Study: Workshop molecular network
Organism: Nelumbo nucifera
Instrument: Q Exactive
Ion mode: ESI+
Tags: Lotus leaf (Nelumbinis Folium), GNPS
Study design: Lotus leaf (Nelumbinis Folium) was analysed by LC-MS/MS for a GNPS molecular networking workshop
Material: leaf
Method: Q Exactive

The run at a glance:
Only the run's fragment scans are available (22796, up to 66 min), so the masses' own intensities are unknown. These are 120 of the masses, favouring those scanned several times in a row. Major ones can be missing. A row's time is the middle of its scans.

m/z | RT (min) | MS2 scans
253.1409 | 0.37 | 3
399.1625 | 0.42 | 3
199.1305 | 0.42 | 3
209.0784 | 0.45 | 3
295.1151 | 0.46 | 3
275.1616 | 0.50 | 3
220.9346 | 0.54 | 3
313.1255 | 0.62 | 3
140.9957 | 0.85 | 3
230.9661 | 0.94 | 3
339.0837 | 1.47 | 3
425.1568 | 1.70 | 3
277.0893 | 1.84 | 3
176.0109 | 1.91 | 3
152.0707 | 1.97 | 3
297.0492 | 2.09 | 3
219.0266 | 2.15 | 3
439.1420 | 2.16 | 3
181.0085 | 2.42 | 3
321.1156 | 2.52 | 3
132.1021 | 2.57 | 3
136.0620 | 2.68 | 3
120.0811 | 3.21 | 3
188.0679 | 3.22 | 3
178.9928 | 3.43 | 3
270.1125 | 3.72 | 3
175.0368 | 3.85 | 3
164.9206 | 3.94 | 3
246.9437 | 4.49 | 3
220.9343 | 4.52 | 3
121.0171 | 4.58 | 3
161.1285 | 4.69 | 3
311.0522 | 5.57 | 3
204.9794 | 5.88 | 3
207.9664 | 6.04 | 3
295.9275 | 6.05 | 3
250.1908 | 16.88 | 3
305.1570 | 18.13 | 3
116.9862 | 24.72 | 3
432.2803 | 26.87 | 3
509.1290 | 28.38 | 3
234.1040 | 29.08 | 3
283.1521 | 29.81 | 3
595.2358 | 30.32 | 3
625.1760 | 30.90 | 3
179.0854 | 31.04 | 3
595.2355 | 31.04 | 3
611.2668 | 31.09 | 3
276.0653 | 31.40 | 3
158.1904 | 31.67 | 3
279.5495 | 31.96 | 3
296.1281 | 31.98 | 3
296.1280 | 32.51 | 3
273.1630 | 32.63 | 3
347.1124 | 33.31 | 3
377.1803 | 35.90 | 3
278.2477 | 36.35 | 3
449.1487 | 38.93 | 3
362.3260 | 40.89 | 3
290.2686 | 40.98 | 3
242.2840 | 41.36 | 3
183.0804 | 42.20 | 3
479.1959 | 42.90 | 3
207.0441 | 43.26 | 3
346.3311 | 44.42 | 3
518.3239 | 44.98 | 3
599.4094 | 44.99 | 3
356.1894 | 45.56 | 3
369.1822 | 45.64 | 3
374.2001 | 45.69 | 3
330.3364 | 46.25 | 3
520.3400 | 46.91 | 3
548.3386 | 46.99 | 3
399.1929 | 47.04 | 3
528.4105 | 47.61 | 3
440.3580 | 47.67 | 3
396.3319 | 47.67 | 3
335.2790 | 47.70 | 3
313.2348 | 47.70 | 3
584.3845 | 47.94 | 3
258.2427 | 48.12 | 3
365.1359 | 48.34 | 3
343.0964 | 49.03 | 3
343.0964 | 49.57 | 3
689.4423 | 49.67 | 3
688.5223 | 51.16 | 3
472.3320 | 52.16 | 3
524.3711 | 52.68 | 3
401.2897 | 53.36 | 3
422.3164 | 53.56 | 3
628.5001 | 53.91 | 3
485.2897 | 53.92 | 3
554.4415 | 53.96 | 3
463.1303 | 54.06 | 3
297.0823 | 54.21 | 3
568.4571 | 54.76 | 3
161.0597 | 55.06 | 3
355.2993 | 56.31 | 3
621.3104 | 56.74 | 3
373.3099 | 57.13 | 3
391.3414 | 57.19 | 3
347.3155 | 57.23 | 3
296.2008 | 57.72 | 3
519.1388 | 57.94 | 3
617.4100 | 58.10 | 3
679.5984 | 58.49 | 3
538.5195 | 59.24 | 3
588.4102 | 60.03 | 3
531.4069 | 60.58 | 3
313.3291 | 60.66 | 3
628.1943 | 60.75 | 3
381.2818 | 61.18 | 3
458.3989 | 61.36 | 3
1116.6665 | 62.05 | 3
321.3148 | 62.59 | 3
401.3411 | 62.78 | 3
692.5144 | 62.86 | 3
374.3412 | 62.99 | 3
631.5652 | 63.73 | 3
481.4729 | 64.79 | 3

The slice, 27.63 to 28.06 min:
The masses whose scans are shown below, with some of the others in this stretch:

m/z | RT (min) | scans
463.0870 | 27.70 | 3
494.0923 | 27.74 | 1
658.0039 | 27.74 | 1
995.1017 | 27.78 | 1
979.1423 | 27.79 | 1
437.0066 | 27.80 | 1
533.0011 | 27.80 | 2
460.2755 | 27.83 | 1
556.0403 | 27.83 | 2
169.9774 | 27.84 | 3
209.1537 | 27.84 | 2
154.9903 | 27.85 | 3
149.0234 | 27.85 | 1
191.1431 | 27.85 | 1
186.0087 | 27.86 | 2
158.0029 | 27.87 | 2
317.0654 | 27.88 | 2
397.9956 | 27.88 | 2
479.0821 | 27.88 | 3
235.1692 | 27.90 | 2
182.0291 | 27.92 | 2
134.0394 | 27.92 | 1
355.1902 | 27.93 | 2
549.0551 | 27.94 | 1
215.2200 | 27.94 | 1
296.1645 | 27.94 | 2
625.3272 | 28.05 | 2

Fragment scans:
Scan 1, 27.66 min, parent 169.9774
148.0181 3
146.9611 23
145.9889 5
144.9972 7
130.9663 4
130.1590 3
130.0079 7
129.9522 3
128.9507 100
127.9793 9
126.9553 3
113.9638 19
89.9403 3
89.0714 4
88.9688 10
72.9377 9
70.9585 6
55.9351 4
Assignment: Reads as inorganic or metal-containing ion. (p = 0.80)

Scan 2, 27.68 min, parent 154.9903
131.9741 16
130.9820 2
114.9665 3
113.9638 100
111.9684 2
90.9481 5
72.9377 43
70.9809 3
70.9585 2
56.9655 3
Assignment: Reads as inorganic or metal-containing ion. (p = 0.80)

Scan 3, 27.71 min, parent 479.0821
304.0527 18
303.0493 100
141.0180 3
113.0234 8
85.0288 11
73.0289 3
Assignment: The ion is C21H19O13+.

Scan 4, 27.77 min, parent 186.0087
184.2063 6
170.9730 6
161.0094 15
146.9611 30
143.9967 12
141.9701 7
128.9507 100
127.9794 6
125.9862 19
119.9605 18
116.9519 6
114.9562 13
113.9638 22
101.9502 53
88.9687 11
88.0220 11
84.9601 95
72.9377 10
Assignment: Reads as inorganic or metal-containing ion. (p = 0.80)

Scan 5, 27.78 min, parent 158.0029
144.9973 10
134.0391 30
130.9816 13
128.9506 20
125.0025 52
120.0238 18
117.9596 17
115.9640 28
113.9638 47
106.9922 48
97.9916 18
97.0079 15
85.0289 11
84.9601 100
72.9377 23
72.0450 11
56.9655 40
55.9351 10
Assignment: Reads as inorganic or metal-containing ion. (p = 0.80)

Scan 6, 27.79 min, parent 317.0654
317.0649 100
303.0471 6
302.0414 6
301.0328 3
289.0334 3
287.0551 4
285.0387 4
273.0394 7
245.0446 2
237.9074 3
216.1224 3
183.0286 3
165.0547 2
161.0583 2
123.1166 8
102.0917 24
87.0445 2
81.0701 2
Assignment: The ion is C16H13O7+.

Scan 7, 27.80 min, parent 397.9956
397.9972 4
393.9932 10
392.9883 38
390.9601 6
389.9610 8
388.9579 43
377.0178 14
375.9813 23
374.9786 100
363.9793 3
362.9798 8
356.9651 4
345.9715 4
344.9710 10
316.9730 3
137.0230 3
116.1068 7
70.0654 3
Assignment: Reads as inorganic or metal-containing ion. (p = 0.80)

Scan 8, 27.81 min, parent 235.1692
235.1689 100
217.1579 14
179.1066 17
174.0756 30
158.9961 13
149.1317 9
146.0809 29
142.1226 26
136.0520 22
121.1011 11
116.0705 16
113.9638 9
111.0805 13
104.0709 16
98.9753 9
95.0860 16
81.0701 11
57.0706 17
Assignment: Likely formula C15H22O2 ([M+H]+, ion C15H23O2+). (p = 0.71).
Fragment ions: 57.0706 C4H9+ | 81.0701 C6H9+ | 95.0860 C7H11+ | 111.0805 C7H11O+ | 121.1011 C9H13+ | 136.0520 C8H8O2+• | 149.1317 C11H17+ loss of C4H6O2 | 179.1066 C11H15O2+ loss of C4H8 | 235.1689 C15H23O2+ precursor

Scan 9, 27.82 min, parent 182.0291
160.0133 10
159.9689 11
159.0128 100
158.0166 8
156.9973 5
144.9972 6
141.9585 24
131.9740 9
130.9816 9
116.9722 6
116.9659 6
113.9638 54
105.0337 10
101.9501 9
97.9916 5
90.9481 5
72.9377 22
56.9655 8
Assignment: Reads as inorganic or metal-containing ion. (p = 0.80)

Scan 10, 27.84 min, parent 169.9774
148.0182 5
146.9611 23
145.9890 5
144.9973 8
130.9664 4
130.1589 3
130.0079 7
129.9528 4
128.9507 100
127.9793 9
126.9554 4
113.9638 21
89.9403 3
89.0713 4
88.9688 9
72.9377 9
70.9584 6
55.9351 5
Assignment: Reads as inorganic or metal-containing ion. (p = 0.80)

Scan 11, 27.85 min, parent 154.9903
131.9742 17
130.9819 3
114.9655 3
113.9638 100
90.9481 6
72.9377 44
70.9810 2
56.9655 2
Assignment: Reads as inorganic or metal-containing ion. (p = 0.80)

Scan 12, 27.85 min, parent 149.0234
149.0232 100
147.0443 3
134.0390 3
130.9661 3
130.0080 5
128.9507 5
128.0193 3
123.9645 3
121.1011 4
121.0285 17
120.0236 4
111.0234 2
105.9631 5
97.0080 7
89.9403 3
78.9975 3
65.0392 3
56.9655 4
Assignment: The ion is C8H5O3+.

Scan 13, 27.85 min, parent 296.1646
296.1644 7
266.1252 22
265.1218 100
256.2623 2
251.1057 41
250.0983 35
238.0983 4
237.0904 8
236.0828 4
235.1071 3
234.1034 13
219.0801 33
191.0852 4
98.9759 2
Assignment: The ion is C19H22NO2+. (p = 1.00).
Fragment ions: 191.0852 C15H11+ | 219.0801 C16H11O+ | 234.1034 C17H14O+• | 237.0904 C16H13O2+ loss of C3H9N | 250.0983 C17H14O2+• | 265.1218 C18H17O2+ loss of CH5N | 296.1644 C19H22NO2+ precursor

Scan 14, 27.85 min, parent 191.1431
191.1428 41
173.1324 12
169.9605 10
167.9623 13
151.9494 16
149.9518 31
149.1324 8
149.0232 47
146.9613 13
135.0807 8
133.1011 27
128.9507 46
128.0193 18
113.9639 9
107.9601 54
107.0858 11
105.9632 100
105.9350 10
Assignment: Ion formula probably C13H19O+. Some main peaks are unassigned, so the spectrum may be mixed.

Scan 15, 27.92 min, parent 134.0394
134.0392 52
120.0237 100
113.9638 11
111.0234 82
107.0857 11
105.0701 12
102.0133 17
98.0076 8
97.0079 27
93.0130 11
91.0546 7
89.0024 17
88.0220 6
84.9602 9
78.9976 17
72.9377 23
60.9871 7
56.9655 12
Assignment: Mass differences fit CH4O to 102.0133.

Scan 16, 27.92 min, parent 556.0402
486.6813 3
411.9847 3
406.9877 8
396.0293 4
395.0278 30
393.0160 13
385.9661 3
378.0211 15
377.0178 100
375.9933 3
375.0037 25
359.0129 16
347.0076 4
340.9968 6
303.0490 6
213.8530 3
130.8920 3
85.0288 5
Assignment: Small ions: 85.0288 C4H5O2+. Ranked ion formulas (unconfirmed): C27H16ClNNaO9+ 0.13.

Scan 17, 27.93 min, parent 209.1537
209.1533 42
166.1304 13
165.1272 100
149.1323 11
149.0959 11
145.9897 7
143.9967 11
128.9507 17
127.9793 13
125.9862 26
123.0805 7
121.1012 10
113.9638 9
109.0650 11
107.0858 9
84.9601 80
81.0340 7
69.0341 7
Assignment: Ion formula probably C13H21O2+.

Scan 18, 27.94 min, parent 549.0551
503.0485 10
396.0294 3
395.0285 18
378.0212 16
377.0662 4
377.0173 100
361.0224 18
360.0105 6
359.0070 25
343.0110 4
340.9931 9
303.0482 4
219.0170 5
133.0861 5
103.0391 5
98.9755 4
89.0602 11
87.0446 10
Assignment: Small ions: 89.0602 C4H9O2+, 87.0446 C4H7O2+.

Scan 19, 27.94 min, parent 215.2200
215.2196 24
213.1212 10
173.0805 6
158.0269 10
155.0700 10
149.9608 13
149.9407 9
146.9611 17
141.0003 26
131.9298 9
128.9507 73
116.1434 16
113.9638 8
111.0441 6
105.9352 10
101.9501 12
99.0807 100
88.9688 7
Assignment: No confident match or formula.

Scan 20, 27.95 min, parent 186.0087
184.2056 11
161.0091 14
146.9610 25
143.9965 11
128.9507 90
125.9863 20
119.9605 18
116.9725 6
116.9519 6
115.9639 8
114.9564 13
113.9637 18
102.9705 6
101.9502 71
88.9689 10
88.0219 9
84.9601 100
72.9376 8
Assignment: Reads as inorganic or metal-containing ion. (p = 0.80)

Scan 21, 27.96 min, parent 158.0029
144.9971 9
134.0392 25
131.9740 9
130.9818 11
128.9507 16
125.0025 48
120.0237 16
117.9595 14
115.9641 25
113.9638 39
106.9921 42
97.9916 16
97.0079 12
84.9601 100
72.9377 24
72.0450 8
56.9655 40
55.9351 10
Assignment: Reads as inorganic or metal-containing ion. (p = 0.80)

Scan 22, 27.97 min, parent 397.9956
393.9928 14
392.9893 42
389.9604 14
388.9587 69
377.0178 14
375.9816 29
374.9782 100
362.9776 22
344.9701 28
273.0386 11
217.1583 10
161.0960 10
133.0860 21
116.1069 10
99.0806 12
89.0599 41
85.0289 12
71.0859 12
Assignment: Reads as inorganic or metal-containing ion. (p = 0.80)

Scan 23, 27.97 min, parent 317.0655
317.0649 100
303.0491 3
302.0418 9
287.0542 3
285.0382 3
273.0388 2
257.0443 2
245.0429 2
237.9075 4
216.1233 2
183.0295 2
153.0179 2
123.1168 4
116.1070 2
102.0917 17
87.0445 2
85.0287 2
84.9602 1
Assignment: The ion is C16H13O7+.

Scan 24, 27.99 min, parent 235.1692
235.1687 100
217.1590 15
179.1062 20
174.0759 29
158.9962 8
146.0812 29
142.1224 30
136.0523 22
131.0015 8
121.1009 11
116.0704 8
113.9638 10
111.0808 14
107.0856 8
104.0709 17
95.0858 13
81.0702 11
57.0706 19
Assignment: Likely formula C15H22O2 ([M+H]+, ion C15H23O2+).

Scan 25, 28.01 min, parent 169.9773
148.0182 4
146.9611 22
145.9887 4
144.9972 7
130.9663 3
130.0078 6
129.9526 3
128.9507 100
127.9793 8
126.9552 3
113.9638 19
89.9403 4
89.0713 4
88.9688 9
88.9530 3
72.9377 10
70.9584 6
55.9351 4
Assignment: Reads as inorganic or metal-containing ion. (p = 0.80)

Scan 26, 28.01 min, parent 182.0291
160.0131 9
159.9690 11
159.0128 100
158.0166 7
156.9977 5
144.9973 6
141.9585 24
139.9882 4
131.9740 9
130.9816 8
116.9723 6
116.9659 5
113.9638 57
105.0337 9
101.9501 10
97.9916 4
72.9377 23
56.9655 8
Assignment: Reads as inorganic or metal-containing ion. (p = 0.80)

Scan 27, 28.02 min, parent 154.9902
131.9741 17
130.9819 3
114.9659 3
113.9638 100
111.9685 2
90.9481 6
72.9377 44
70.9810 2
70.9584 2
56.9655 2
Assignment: Reads as inorganic or metal-containing ion. (p = 0.80)

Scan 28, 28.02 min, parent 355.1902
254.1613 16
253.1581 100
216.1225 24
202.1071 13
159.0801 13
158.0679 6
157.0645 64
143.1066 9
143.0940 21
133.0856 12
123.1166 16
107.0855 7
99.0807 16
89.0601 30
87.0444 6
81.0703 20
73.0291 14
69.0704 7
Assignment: Ion formula probably C22H27O4+. This spectrum alone may not be enough to confirm it. (p = 0.74).
Fragment ions: 69.0704 C5H9+ | 73.0291 C3H5O2+ | 81.0703 C6H9+ | 87.0444 C4H7O2+ | 99.0807 C6H11O+ | 107.0855 C8H11+ | 123.1166 C9H15+ | 143.1066 C8H15O2+ | 157.0645 C11H9O+ | 159.0801 C11H11O+ | 253.1581 C18H21O+

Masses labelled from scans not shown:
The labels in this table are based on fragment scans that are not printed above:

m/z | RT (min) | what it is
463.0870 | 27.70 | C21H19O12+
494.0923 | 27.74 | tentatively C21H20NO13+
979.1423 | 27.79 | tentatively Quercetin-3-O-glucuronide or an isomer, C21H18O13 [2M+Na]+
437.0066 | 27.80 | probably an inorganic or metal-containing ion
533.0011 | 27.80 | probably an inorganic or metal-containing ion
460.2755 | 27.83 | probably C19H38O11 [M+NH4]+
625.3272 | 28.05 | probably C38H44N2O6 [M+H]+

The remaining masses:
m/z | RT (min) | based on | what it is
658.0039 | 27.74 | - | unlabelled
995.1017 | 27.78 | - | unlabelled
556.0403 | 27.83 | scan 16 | unlabelled
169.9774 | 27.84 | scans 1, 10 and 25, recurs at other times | probably an inorganic or metal-containing ion (perhaps background, or a peak's tail)
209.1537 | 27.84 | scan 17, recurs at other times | tentatively C13H21O2+ (perhaps background, or a peak's tail)
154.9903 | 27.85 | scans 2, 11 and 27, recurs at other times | probably an inorganic or metal-containing ion (perhaps background, or a peak's tail)
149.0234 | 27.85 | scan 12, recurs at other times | probably C8H5O3+ (perhaps background, or a peak's tail)
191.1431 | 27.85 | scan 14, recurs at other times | tentatively C13H19O+ (the spectrum may be mixed) (perhaps background, or a peak's tail)
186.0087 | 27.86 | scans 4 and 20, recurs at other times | probably an inorganic or metal-containing ion (perhaps background, or a peak's tail)
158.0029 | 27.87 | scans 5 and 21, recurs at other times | probably an inorganic or metal-containing ion (perhaps background, or a peak's tail)
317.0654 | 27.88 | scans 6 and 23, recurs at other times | probably C16H13O7+ (perhaps background, or a peak's tail)
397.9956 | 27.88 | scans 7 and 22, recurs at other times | probably an inorganic or metal-containing ion (perhaps background, or a peak's tail)
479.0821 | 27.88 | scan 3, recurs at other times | probably C21H19O13+ (perhaps background, or a peak's tail)
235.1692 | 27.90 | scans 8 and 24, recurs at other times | probably C15H22O2 [M+H]+ (perhaps background, or a peak's tail)
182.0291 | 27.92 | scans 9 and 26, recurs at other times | probably an inorganic or metal-containing ion (perhaps background, or a peak's tail)
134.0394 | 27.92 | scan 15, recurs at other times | unlabelled (perhaps background, or a peak's tail)
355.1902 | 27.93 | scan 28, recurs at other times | tentatively C22H27O4+ (perhaps background, or a peak's tail)
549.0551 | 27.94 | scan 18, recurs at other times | unlabelled (perhaps background, or a peak's tail)
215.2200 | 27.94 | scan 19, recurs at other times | unlabelled (perhaps background, or a peak's tail)
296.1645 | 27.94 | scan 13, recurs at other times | C19H22NO2+ (perhaps background, or a peak's tail)